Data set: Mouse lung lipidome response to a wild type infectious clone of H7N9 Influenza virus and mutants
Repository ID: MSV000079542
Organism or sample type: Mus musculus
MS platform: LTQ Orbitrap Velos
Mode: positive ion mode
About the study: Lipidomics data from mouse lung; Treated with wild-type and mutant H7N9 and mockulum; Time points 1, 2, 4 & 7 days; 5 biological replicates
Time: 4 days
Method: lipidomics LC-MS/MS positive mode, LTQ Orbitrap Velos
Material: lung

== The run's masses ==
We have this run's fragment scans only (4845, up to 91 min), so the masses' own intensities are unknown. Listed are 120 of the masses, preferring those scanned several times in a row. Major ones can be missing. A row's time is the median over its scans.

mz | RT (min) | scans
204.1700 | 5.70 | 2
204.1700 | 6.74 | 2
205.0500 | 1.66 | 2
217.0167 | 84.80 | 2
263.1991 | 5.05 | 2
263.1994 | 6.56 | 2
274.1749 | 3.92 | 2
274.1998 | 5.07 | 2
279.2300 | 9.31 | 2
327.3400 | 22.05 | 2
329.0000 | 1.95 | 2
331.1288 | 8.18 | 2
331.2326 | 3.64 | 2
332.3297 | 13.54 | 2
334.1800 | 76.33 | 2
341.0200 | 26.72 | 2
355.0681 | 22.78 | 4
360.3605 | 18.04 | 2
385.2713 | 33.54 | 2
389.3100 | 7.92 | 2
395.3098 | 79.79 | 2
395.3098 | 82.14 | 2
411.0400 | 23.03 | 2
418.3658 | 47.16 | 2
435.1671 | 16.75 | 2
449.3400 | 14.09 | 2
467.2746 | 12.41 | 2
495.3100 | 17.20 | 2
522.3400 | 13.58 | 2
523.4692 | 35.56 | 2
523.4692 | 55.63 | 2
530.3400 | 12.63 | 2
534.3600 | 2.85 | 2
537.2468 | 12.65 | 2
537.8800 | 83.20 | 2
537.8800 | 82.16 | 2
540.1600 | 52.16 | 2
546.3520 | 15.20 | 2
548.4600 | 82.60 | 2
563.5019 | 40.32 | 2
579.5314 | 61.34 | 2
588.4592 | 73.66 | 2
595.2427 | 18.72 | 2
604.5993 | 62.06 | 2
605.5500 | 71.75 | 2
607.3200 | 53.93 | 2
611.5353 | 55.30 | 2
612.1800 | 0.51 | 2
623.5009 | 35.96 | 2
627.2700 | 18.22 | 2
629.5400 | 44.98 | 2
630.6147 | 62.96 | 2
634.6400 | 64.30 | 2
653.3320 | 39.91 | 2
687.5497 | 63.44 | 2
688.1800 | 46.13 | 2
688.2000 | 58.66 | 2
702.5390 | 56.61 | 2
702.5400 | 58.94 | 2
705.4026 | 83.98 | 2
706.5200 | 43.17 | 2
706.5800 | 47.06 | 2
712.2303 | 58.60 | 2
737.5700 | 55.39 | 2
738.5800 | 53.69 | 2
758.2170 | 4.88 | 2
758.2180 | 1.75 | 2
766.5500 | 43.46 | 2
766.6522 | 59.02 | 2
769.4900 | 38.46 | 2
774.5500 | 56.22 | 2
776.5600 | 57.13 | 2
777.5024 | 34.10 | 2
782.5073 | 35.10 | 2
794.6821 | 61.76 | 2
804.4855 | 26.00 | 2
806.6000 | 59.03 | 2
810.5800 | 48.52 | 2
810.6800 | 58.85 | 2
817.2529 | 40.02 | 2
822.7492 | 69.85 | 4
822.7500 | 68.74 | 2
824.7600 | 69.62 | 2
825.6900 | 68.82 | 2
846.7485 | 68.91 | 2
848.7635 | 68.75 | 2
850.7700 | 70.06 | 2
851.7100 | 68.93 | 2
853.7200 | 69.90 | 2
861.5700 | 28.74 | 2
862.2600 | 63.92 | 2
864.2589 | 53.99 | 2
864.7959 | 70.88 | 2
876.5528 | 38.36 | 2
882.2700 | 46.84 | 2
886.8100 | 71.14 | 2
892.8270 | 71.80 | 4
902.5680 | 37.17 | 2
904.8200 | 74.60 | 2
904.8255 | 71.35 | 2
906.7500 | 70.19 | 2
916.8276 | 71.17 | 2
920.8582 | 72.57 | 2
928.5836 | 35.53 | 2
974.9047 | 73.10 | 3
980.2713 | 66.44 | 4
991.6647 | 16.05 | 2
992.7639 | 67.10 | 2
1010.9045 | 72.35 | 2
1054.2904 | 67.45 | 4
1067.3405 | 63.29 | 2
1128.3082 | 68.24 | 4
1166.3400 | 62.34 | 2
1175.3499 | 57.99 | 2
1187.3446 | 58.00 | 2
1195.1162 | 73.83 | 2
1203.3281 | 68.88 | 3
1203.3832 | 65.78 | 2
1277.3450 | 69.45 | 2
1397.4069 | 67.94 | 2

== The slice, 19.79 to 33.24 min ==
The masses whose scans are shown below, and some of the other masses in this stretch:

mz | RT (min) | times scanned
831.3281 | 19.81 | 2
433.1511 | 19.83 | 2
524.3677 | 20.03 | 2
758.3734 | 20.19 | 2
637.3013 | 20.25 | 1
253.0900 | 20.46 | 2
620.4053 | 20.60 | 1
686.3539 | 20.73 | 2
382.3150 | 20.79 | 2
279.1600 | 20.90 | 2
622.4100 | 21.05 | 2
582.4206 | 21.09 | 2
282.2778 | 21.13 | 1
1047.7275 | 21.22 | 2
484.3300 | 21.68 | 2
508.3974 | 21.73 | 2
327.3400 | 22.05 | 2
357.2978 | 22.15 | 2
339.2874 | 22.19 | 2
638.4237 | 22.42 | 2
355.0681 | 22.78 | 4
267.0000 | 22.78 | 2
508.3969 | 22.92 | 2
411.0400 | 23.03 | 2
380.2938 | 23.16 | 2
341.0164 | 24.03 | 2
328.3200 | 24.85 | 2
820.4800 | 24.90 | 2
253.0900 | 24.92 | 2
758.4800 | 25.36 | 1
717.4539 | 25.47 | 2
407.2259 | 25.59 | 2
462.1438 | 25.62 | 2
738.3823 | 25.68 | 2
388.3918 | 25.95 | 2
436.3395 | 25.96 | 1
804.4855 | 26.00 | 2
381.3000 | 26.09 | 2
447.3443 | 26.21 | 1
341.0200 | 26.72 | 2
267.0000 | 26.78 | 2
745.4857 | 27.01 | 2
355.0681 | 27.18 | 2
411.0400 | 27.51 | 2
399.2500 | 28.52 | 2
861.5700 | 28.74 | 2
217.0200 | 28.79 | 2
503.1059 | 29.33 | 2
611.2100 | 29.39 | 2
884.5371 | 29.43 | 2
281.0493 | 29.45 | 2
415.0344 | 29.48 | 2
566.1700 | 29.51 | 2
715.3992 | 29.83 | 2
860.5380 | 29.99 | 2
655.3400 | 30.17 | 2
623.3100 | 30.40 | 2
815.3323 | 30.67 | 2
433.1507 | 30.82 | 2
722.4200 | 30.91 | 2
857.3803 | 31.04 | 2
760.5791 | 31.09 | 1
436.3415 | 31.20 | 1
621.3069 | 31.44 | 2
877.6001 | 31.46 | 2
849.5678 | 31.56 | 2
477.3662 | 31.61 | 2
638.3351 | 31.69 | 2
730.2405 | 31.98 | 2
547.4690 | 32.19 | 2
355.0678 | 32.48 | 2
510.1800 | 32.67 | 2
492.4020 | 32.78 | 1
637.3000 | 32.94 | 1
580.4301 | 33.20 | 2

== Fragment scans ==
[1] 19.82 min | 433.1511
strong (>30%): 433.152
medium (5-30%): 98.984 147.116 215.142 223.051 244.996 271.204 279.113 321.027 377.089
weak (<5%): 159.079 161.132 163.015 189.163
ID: Mass differences fit C4H8 to 377.089. Low-mass fragments fit 161.132 C12H17+, 147.116 C11H15+. Ranked ion formulas (unconfirmed): C24H27NaO4P+ 0.17.

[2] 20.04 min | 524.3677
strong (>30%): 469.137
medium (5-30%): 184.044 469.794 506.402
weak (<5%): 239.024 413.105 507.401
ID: Ion formula C26H55NO7P+; adduct and structure open. Some main peaks are unassigned, so the spectrum may be mixed.

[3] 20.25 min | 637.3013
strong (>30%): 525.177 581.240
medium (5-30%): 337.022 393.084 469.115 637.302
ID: Mass differences fit C4H8 to 581.240. Ranked ion formulas (unconfirmed): C28H46N4NaO11+ 0.18.

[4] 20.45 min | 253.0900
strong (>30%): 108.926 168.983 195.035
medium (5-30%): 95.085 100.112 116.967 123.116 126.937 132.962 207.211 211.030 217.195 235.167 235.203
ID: Low-mass fragments fit 123.116 C9H15+, 95.085 C7H11+.

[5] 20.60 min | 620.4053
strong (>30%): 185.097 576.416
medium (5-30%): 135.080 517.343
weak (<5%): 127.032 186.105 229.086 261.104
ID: Mass differences fit CO2 to 576.416. Low-mass fragments fit 135.080 C9H11O+.

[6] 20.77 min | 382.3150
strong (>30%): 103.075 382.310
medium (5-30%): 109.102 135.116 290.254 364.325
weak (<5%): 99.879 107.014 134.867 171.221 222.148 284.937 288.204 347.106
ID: Low-mass fragments fit 135.116 C10H15+, 103.075 C5H11O2+.

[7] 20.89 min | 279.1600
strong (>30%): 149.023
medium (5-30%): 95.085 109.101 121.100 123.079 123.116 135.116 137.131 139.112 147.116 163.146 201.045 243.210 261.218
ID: Low-mass fragments fit 147.116 C11H15+, 137.131 C10H17+, 135.116 C10H15+, 123.116 C9H15+, 121.100 C9H13+, 109.101 C8H13+, 95.085 C7H11+. Ranked ion formulas (unconfirmed): C13H27O4S+ 0.38.

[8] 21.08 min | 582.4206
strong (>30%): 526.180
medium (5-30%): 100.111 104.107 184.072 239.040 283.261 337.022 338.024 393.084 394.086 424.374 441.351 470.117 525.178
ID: Low-mass fragments fit 104.107 C5H14NO+, 100.111 C6H14N+.

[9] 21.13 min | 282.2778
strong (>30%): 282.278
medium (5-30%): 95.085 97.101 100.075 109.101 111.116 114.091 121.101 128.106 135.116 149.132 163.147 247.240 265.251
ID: Tentatively the lipid FA 18:1 amide (C18H35NO, [M+H]+). (p = 0.61).
Assigned peaks:
- 95.085 C7H11+
- 97.101 C7H13+
- 100.075 C5H10NO+
- 109.101 C8H13+
- 111.116 C8H15+
- 114.091 C6H12NO+
- 121.101 C9H13+
- 128.106 C7H14NO+
- 135.116 C10H15+
- 149.132 C11H17+
- 247.240 C18H31+ (loss of H2O + NH3)
- 265.251 C18H33O+ (loss of NH3)
- 282.278 C18H36NO+ (precursor)

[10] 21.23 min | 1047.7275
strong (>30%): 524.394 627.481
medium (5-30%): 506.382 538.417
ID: Ion formula C52H109N2O14P2+; adduct and structure open. This scan alone may not settle the call. Some main peaks are unassigned, so the spectrum may be mixed.

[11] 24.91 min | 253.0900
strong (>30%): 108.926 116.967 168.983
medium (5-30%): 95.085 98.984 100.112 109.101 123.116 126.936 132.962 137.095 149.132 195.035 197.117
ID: Low-mass fragments fit 149.132 C11H17+, 123.116 C9H15+, 109.101 C8H13+, 95.085 C7H11+.

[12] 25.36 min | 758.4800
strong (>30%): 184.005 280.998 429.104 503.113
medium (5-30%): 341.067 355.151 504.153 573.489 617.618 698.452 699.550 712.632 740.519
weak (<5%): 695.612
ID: Best ion formula, uncertain: C44H64N5O6+. Another ion of the same compound would help confirm this. Some main peaks are unassigned, so the spectrum may be mixed.

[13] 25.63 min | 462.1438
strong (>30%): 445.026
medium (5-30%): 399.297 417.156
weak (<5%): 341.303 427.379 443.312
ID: Likely siloxane background ion. This scan alone may not settle the call. (p = 0.93)

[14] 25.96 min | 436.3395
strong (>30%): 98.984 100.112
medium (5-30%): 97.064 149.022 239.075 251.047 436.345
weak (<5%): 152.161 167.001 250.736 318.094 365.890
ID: Low-mass fragments fit 100.112 C6H14N+, 97.064 C6H9O+.

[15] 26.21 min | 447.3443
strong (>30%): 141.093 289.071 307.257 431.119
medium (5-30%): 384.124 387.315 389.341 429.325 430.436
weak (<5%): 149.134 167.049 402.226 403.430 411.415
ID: Best ion formula, uncertain: C28H47O4+. Some main peaks are unassigned, so the spectrum may be mixed.

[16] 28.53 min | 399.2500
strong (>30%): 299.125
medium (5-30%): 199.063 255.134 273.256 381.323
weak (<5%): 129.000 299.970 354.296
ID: [M+H]+ of C18H39O7P, probably Tri(butoxyethyl)phosphate, CCCCOCCOP(=O)(OCCOCCCC)OCCOCCCC. (p = 0.85). Likely class: Organic phosphoric acids and derivatives. This scan alone may not settle the call.
Possible structures for C18H39O7P [M+H]+ (probability):
- 85% Tri(butoxyethyl)phosphate, CCCCOCCOP(=O)(OCCOCCCC)OCCOCCCC
- 15% none of these
Assigned peaks:
- 255.134 C10H24O5P+
- 299.125 C11H24O7P+

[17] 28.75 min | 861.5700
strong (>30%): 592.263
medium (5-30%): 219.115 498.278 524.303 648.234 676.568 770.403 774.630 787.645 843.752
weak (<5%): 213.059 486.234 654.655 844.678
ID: Tentatively the lipid PC 40:9;O (C48H78NO9P, [M+NH4]+). (p = 0.56).
Assigned peaks:
- 219.115 C17H15+
- 592.263 C30H43NO9P+

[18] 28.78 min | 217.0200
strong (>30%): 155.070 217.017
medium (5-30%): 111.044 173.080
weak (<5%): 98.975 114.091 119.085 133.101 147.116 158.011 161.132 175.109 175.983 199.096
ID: Not annotated.

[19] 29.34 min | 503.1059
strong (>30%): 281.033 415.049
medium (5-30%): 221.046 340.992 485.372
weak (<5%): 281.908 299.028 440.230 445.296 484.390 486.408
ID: Likely siloxane background ion. This scan alone may not settle the call. (p = 0.93)

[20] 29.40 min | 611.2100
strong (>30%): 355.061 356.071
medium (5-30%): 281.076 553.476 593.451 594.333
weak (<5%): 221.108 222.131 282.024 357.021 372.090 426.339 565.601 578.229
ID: Likely siloxane background ion. This scan alone may not settle the call. (p = 0.93)

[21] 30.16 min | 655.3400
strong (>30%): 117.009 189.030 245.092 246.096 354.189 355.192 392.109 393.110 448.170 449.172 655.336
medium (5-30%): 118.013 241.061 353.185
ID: No annotation.

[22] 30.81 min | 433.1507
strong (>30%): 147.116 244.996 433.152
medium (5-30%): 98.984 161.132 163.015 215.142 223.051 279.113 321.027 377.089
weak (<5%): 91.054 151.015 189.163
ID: Mass differences fit C4H8 to 377.089. Low-mass fragments fit 161.132 C12H17+, 147.116 C11H15+, 91.054 C7H7+. Ranked ion formulas (unconfirmed): C19H31O7P2+ 0.20.

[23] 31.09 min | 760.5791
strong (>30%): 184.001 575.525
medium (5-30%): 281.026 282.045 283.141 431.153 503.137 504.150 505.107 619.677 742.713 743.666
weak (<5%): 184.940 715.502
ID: Tentatively the lipid PC 34:1 (C42H82NO8P, [M+H]+). (p = 0.63).
Assigned peaks:
- 184.001 C3H7NO6P+
- 575.525 C37H69NO3+•

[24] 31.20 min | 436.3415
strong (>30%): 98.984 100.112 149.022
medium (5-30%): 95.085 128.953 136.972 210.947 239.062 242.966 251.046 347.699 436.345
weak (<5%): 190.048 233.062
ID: Low-mass fragments fit 100.112 C6H14N+, 95.085 C7H11+.

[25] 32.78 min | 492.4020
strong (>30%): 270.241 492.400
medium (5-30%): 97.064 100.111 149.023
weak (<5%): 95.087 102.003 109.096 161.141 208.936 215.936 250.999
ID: Ranked ion formulas (unconfirmed): C30H54NO4+ 0.67. The first would be C30H53NO4 as [M+H]+. Assuming C30H54NO4+: peaks explained: 270.241 C16H32NO2+, 149.023 C8H5O3+, 100.111 C6H14N+, 97.064 C6H9O+.

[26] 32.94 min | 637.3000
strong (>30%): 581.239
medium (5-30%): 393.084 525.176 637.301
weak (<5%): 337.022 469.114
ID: Mass differences fit C4H8 to 581.239.

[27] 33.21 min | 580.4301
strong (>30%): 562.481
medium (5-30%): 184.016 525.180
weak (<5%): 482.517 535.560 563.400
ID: Best ion formula, uncertain: C30H63NO7P+. Some main peaks are unassigned, so the spectrum may be mixed.

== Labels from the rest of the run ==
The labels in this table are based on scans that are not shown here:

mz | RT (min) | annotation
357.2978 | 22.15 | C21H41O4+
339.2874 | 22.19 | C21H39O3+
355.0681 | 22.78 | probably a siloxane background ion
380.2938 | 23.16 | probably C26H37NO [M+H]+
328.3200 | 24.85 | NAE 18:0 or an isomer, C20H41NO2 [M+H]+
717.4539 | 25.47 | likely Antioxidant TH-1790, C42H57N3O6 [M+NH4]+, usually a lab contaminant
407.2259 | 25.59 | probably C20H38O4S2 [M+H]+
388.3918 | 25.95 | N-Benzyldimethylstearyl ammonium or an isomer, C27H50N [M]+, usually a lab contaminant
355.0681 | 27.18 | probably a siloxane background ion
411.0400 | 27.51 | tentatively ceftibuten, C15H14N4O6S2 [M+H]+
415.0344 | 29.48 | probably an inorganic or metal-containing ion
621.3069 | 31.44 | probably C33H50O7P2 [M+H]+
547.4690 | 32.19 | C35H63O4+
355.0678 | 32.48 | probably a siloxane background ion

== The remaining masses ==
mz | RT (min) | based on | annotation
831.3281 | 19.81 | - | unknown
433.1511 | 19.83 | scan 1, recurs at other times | unknown (perhaps background, or a peak's tail)
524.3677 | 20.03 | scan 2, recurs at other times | probably C26H55NO7P+ (the spectrum may be mixed) (perhaps background, or a peak's tail)
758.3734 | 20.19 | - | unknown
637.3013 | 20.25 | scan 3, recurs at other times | unknown (perhaps background, or a peak's tail)
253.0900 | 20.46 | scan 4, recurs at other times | unknown (perhaps background, or a peak's tail)
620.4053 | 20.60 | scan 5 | unknown
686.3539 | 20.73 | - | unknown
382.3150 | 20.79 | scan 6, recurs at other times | unknown (perhaps background, or a peak's tail)
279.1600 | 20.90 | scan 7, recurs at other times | unknown (perhaps background, or a peak's tail)
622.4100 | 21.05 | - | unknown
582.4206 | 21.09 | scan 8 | unknown
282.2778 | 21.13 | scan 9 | tentatively FA 18:1 amide, C18H35NO [M+H]+, usually a lab contaminant
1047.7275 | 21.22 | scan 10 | probably C52H109N2O14P2+ (the spectrum may be mixed)
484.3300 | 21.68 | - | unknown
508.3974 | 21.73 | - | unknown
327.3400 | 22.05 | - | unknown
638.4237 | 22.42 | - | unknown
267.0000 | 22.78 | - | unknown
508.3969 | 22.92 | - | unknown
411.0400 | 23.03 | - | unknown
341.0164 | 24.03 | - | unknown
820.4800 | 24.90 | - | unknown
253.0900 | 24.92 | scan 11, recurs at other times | unknown (perhaps background, or a peak's tail)
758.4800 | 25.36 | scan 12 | tentatively C44H64N5O6+ (the spectrum may be mixed)
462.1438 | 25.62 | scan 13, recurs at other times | probably a siloxane background ion (perhaps background, or a peak's tail)
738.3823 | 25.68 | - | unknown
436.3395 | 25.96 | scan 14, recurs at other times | unknown (perhaps background, or a peak's tail)
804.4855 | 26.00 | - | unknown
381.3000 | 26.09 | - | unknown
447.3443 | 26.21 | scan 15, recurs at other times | tentatively C28H47O4+ (the spectrum may be mixed) (perhaps background, or a peak's tail)
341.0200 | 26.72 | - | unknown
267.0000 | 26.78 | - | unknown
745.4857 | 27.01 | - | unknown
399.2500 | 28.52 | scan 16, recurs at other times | likely Tri(butoxyethyl)phosphate, C18H39O7P [M+H]+, usually a lab contaminant (perhaps background, or a peak's tail)
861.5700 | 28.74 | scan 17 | tentatively PC 40:9;O, C48H78NO9P [M+NH4]+
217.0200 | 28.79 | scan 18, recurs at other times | unknown (perhaps background, or a peak's tail)
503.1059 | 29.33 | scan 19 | probably a siloxane background ion
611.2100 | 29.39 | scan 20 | probably a siloxane background ion
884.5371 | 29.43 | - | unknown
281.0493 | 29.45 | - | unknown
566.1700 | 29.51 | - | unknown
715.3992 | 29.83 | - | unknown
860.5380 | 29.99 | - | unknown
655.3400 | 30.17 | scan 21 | unknown
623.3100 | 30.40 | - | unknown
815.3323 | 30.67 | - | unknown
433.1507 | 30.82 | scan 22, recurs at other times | unknown (perhaps background, or a peak's tail)
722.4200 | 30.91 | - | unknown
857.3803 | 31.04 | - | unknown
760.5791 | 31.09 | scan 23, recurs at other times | tentatively PC 34:1, C42H82NO8P [M+H]+ (perhaps background, or a peak's tail)
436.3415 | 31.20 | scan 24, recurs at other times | unknown (perhaps background, or a peak's tail)
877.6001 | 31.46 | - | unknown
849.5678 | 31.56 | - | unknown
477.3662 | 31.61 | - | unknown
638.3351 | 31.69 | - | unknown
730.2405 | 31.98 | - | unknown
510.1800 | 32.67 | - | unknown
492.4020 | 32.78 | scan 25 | unknown
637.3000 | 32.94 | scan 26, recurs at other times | unknown (perhaps background, or a peak's tail)
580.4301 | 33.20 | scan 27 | tentatively C30H63NO7P+ (the spectrum may be mixed)